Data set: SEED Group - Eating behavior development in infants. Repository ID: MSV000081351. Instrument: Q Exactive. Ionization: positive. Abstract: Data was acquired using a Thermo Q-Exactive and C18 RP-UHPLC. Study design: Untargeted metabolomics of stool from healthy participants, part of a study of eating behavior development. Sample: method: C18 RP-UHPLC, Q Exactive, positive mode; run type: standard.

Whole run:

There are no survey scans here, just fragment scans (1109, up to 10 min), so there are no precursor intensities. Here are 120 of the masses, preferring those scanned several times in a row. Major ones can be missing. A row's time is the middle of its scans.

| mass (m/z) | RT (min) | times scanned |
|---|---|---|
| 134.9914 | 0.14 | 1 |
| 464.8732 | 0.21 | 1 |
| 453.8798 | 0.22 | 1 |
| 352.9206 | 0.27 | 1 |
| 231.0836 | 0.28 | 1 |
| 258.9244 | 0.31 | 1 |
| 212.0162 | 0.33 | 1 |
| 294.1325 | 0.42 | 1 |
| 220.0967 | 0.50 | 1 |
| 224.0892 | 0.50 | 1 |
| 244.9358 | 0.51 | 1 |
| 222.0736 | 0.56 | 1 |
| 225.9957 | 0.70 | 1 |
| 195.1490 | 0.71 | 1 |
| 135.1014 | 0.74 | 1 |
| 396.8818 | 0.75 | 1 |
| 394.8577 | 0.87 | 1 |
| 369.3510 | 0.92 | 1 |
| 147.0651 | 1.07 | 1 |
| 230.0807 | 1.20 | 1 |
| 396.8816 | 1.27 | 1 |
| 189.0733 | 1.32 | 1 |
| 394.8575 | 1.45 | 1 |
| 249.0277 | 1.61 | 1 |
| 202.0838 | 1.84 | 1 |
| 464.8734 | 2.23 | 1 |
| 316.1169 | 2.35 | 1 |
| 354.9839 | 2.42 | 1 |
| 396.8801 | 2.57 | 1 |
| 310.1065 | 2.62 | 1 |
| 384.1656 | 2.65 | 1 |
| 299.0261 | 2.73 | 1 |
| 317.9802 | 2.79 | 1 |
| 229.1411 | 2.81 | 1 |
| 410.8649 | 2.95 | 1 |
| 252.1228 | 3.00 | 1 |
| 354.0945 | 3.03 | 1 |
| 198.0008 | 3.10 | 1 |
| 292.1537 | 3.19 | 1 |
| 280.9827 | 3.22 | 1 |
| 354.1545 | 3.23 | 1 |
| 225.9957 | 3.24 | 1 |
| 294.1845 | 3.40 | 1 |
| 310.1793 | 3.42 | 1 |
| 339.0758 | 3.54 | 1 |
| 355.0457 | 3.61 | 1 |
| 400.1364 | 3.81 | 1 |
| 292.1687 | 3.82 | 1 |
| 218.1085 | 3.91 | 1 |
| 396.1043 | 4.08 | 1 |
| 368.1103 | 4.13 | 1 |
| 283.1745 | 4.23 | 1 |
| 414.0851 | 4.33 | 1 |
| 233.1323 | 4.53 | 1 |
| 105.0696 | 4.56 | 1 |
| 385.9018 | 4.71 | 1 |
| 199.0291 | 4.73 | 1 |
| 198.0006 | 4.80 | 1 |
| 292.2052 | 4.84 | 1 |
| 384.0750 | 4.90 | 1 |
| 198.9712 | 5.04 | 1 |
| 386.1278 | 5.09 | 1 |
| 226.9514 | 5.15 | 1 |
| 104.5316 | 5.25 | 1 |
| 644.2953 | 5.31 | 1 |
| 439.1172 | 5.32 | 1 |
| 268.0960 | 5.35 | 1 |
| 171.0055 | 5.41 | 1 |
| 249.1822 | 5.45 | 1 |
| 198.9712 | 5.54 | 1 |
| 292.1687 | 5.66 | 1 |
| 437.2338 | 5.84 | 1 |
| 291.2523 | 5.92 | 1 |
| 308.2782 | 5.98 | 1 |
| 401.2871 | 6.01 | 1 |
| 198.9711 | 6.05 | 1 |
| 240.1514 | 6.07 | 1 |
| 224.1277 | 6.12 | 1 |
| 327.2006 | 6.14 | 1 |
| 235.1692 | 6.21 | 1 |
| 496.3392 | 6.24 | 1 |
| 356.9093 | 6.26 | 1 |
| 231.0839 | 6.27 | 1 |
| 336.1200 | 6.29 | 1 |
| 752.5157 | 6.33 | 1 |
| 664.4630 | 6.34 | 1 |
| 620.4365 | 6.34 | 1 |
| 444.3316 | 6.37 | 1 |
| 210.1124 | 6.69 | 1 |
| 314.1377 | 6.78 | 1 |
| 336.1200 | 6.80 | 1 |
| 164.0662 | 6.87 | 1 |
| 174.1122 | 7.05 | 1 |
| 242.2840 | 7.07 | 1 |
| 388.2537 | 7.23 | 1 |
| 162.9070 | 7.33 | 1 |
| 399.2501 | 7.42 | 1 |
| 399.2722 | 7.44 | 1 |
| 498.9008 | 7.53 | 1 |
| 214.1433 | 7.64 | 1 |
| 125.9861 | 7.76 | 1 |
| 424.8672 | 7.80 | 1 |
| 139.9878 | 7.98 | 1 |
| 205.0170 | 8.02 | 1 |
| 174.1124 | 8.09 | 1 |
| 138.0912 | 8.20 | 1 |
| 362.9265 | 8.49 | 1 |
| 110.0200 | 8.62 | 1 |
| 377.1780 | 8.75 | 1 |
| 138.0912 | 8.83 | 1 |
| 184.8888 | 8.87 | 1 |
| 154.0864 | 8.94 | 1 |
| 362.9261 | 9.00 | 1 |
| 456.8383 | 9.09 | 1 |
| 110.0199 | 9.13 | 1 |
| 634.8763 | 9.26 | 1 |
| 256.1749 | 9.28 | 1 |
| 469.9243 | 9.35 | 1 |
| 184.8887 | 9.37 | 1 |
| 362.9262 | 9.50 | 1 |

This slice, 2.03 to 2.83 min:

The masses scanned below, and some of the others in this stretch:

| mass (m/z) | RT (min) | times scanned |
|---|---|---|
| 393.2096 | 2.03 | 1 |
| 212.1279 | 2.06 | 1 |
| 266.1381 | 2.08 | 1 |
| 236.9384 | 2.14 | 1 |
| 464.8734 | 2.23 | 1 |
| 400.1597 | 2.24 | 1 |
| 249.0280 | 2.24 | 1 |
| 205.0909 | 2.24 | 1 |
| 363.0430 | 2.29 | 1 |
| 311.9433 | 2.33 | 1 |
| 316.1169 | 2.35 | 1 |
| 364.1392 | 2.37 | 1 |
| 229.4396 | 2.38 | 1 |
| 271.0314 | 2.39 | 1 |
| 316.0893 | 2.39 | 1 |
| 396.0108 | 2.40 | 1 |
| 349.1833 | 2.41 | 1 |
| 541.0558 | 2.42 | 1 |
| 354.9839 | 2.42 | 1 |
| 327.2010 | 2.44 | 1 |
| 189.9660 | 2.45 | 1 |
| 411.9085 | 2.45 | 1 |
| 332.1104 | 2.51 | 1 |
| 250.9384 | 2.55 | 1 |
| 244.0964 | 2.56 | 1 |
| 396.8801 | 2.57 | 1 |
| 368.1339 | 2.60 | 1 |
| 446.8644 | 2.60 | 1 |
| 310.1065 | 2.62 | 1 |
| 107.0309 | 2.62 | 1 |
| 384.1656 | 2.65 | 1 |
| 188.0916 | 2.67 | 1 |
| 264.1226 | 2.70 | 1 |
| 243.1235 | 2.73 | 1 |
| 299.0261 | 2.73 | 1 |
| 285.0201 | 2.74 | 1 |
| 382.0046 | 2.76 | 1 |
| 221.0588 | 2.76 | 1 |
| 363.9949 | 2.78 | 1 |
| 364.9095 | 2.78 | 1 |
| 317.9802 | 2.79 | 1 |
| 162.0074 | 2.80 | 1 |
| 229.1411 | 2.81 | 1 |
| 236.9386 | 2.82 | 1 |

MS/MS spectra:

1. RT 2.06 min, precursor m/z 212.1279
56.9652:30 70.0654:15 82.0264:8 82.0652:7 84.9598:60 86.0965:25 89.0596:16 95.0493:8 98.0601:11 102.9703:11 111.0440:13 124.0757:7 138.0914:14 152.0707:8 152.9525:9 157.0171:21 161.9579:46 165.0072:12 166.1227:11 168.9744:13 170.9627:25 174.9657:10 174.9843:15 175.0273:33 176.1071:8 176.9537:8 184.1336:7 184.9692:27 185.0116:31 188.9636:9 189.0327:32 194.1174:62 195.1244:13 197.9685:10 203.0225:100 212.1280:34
Ion C11H18NO3+, likely [M+H]+ of C11H17NO3; structure open. Much of the strong signal is not assigned to this ion.

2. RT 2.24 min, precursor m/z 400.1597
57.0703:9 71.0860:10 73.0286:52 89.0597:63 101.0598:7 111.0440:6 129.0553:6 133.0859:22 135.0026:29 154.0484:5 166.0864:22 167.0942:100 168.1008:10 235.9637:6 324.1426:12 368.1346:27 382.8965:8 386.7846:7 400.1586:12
Mass differences fit CH4O to 368.1346. Ranked ion formulas (unconfirmed): C18H26NO9+ 0.73. Top candidate: [M+NH4]+ of C18H22O9. Under C18H26NO9+: assigned ions: 368.1346 C17H22NO8+, 324.1426 C16H22NO6+, 166.0864 C9H12NO2+, 133.0859 C6H13O3+, 129.0553 C6H9O3+, 111.0440 C6H7O2+, 101.0598 C5H9O2+, 89.0597 C4H9O2+, 73.0286 C3H5O2+, 71.0860 C5H11+, 57.0703 C4H9+. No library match.

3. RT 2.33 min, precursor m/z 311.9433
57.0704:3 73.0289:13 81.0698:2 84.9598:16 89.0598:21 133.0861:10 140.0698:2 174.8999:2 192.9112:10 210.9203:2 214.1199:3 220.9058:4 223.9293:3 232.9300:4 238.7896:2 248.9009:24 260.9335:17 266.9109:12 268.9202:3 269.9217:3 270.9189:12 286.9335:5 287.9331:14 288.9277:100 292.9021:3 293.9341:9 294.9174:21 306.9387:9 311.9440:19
Likely inorganic or metal-containing ion. (p = 0.80)

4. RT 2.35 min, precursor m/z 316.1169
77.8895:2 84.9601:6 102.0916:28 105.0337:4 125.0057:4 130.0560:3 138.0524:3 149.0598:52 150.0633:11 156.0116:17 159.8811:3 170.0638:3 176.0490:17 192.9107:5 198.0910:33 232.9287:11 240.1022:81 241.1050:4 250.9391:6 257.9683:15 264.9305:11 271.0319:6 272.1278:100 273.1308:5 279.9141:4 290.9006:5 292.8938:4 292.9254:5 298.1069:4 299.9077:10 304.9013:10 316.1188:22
Best ion formula, uncertain: C17H18NO5+. (p = 0.50).
Peak assignments:
  102.0916 C5H12NO+
  105.0337 C7H5O+
  149.0598 C9H9O2+ loss of C8H9NO3
  198.0910 C13H12NO+ loss of C4H6O4
  240.1022 C15H14NO2+ loss of C2H4O3
  272.1278 C16H18NO3+ loss of CO2
  298.1069 C17H16NO4+ loss of H2O
  316.1188 C17H18NO5+ (precursor)

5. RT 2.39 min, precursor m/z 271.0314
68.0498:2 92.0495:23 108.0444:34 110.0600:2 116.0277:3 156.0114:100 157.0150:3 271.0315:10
Putatively sulfamethizole (C9H10N4O2S2, [M+H]+): Cc1nnc(NS(=O)(=O)c2ccc(N)cc2)s1. Compound class: Benzenoids / Benzene and substituted derivatives.
Peak assignments:
  68.0498 C4H6N+
  92.0495 C6H6N+ from *c1ccc(N)cc1
  108.0444 C6H6NO+ loss of C3H5N3OS2
  110.0600 C6H8NO+ loss of C3H3N3OS2
  116.0277 C3H6N3S+ loss of C6H5NO2S
  156.0114 C6H6NO2S+ from *S(=O)(=O)c1ccc(N)cc1
  271.0315 C9H11N4O2S2+ (precursor)

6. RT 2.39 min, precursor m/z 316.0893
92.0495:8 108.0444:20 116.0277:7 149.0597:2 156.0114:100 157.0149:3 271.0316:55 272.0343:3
Mass differences fit C2H7N to 271.0316. Small ions: 108.0444 C6H6NO+, 92.0495 C6H6N+. No confident formula. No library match.

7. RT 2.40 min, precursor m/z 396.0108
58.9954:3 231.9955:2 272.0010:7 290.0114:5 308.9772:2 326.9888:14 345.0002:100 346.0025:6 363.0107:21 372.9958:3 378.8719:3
Ranked ion formulas (unconfirmed): C15H11FN3O5S2+ 0.23. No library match.

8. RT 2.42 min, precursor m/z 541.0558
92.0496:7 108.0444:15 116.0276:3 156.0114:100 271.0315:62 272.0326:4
Comes out with scan 5, and together they fit one molecule, C9H10N4O2S2, as [M+H]+ there and [2M+H]+ here. Going by this scan only: The ion at 271.0315 would be the monomer if this is a proton-bound dimer. Small ions: 108.0444 C6H6NO+, 92.0496 C6H6N+. No confident formula. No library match.

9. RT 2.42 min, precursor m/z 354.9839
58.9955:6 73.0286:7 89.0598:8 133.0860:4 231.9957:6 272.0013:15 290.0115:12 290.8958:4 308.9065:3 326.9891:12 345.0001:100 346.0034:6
Mass differences fit CO to 326.9891. Small ions: 89.0598 C4H9O2+, 73.0286 C3H5O2+. No confident formula. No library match.

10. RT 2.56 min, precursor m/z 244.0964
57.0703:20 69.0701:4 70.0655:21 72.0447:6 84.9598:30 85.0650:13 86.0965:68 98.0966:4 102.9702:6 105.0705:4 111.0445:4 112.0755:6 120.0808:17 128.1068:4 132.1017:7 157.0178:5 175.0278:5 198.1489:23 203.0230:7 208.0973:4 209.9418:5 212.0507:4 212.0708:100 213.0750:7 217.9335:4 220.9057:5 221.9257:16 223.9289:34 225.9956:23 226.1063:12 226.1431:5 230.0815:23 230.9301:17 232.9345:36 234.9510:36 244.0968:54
Best ion formula, uncertain: C14H14NO3+. This scan alone may not settle the call.

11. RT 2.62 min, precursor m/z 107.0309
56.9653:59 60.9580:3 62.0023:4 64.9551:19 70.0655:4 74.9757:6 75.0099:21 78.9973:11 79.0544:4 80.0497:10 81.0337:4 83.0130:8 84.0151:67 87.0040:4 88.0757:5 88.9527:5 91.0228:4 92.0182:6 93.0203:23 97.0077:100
No confident formula. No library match.

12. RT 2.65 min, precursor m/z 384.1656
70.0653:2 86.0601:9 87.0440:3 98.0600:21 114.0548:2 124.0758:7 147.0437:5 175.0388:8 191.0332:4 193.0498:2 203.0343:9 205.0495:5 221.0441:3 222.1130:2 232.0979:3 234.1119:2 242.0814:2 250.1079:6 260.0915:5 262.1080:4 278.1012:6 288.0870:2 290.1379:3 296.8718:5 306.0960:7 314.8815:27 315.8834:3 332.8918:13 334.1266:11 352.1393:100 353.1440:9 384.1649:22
Ion C18H26NO8+, likely [M+H]+ of C18H25NO8; structure open. (p = 0.79).
Peak assignments:
  86.0601 C4H8NO+
  98.0600 C5H8NO+
  124.0758 C7H10NO+
  147.0437 C9H7O2+
  175.0388 C10H7O3+
  191.0332 C10H7O4+ loss of C8H19NO4
  203.0343 C11H7O4+
  205.0495 C11H9O4+ loss of C7H17NO4
  250.1079 C13H16NO4+ loss of C5H10O4
  262.1080 C14H16NO4+ loss of C4H10O4
  278.1012 C14H16NO5+ loss of C4H10O3
  306.0960 C15H16NO6+
  352.1393 C17H22NO7+ loss of CH4O
  384.1649 C18H26NO8+ (precursor)

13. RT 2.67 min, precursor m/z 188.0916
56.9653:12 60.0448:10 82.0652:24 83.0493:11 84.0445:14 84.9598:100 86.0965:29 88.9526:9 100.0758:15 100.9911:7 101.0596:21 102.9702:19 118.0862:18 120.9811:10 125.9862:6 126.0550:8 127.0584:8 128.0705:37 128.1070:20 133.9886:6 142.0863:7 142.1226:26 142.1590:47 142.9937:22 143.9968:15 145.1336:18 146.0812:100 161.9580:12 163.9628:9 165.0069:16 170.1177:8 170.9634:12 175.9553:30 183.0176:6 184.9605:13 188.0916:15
Best ion formula, uncertain: C8H14NO4+.

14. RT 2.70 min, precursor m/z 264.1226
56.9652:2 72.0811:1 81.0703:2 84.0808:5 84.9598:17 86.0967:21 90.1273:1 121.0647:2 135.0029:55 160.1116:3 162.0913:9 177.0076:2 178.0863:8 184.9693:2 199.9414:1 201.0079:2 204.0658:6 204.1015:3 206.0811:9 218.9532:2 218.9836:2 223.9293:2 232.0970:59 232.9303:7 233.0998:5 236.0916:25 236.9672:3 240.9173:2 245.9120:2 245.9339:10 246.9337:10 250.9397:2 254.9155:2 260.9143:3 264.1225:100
Ion C14H18NO4+, likely [M+H]+ of C14H17NO4; structure open. (p = 0.80).
Peak assignments:
  84.0808 C5H10N+ loss of C9H8O4
  86.0967 C5H12N+ loss of C9H6O4
  160.1116 C11H14N+ loss of C3H4O4
  162.0913 C10H12NO+ loss of C4H6O3
  178.0863 C10H12NO2+ loss of C4H6O2
  204.0658 C11H10NO3+ loss of C3H8O
  204.1015 C12H14NO2+ loss of C2H4O2
  206.0811 C11H12NO3+ loss of C3H6O
  232.0970 C13H14NO3+ loss of CH4O
  236.0916 C12H14NO4+ loss of C2H4
  264.1225 C14H18NO4+ (precursor)

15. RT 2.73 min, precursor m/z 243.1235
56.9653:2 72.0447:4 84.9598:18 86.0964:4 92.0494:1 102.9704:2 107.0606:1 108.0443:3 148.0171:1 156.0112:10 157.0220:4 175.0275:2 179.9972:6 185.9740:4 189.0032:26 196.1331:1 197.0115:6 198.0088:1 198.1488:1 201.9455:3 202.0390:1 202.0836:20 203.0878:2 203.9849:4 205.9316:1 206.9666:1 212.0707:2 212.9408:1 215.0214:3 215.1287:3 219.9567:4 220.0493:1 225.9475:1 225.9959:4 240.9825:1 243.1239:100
Mass differences fit CO to 215.1287. Small ions: 108.0443 C6H6NO+, 107.0606 C6H7N2+, 86.0964 C5H12N+, 72.0447 C3H6NO+. Often a marker: 86.0964 (leucine or isoleucine immonium); isomers are possible. No confident formula. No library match.

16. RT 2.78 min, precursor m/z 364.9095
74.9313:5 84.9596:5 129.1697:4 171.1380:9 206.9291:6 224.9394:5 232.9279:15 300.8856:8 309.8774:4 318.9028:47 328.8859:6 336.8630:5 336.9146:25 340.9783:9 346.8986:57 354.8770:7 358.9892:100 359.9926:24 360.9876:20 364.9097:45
Likely inorganic or metal-containing ion. (p = 0.80)

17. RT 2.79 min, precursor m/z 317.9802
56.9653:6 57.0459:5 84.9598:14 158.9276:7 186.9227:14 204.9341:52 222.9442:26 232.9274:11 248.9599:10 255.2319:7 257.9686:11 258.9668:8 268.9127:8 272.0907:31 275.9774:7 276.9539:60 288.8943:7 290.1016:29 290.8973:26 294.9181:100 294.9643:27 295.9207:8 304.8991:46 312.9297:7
Likely inorganic or metal-containing ion. (p = 0.80)

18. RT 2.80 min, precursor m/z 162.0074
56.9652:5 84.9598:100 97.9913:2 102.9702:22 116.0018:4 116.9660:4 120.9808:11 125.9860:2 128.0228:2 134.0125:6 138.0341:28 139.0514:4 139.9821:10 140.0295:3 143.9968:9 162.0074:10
Likely metal adduct ion. (p = 0.64)

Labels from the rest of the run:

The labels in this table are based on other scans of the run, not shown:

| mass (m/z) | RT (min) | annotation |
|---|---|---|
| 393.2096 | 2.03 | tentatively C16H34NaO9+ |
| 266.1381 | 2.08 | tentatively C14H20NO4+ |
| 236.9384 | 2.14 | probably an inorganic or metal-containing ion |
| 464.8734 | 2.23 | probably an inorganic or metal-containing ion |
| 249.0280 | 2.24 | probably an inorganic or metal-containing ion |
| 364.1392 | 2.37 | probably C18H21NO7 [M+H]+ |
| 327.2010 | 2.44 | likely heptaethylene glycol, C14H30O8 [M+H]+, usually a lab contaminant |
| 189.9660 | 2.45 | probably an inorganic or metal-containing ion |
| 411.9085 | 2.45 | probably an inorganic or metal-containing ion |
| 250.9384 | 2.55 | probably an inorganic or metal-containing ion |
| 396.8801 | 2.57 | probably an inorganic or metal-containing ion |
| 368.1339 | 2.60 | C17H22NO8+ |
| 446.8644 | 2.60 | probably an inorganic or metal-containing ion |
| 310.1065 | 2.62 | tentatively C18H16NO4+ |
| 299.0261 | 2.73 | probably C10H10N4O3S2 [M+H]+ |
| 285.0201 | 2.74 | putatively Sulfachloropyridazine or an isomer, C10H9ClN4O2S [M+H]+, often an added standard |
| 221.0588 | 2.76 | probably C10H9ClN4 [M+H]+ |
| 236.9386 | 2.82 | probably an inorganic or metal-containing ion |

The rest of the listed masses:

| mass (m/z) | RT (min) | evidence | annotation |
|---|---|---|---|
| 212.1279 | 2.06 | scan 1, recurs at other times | probably C11H17NO3 [M+H]+ (the spectrum may be mixed) (perhaps background, or a peak's tail) |
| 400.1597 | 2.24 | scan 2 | not assigned |
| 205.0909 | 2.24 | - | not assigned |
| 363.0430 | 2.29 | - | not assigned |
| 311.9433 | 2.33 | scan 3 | probably an inorganic or metal-containing ion |
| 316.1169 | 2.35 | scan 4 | tentatively C17H18NO5+ |
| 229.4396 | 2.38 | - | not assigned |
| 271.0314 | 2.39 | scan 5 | putatively sulfamethizole, C9H10N4O2S2 [M+H]+, often an added standard |
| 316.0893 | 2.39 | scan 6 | not assigned |
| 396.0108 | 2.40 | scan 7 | not assigned |
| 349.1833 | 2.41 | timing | probably [M+Na]+ of the molecule that gives 327.2010 (likely heptaethylene glycol), usually a lab contaminant |
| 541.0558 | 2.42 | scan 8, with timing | probably [2M+H]+ of the molecule that gives 271.0314 (putatively sulfamethizole), often an added standard |
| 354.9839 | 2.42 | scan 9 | not assigned |
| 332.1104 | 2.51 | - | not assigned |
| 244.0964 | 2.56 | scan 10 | tentatively C14H14NO3+ |
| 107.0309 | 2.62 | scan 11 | not assigned |
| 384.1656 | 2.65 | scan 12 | probably C18H25NO8 [M+H]+ |
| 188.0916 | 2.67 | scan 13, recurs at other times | tentatively C8H14NO4+ (perhaps background, or a peak's tail) |
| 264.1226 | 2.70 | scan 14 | probably C14H17NO4 [M+H]+ |
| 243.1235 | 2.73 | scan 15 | not assigned |
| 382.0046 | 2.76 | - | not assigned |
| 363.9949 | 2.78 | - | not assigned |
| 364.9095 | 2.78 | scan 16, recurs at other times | probably an inorganic or metal-containing ion (perhaps background, or a peak's tail) |
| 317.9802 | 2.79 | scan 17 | probably an inorganic or metal-containing ion |
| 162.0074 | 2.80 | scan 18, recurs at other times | probably a metal adduct ion (perhaps background, or a peak's tail) |
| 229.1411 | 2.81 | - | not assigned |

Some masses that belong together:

- At 2.39 min, 2 masses probably come from one molecule, putatively sulfamethizole (C9H10N4O2S2), often an added standard: 271.0314 [M+H]+ and 541.0558 [2M+H]+.
- At 2.44 min, 2 masses probably come from one molecule, likely heptaethylene glycol (C14H30O8), usually a lab contaminant: 327.2010 [M+H]+ and 349.1833 [M+Na]+.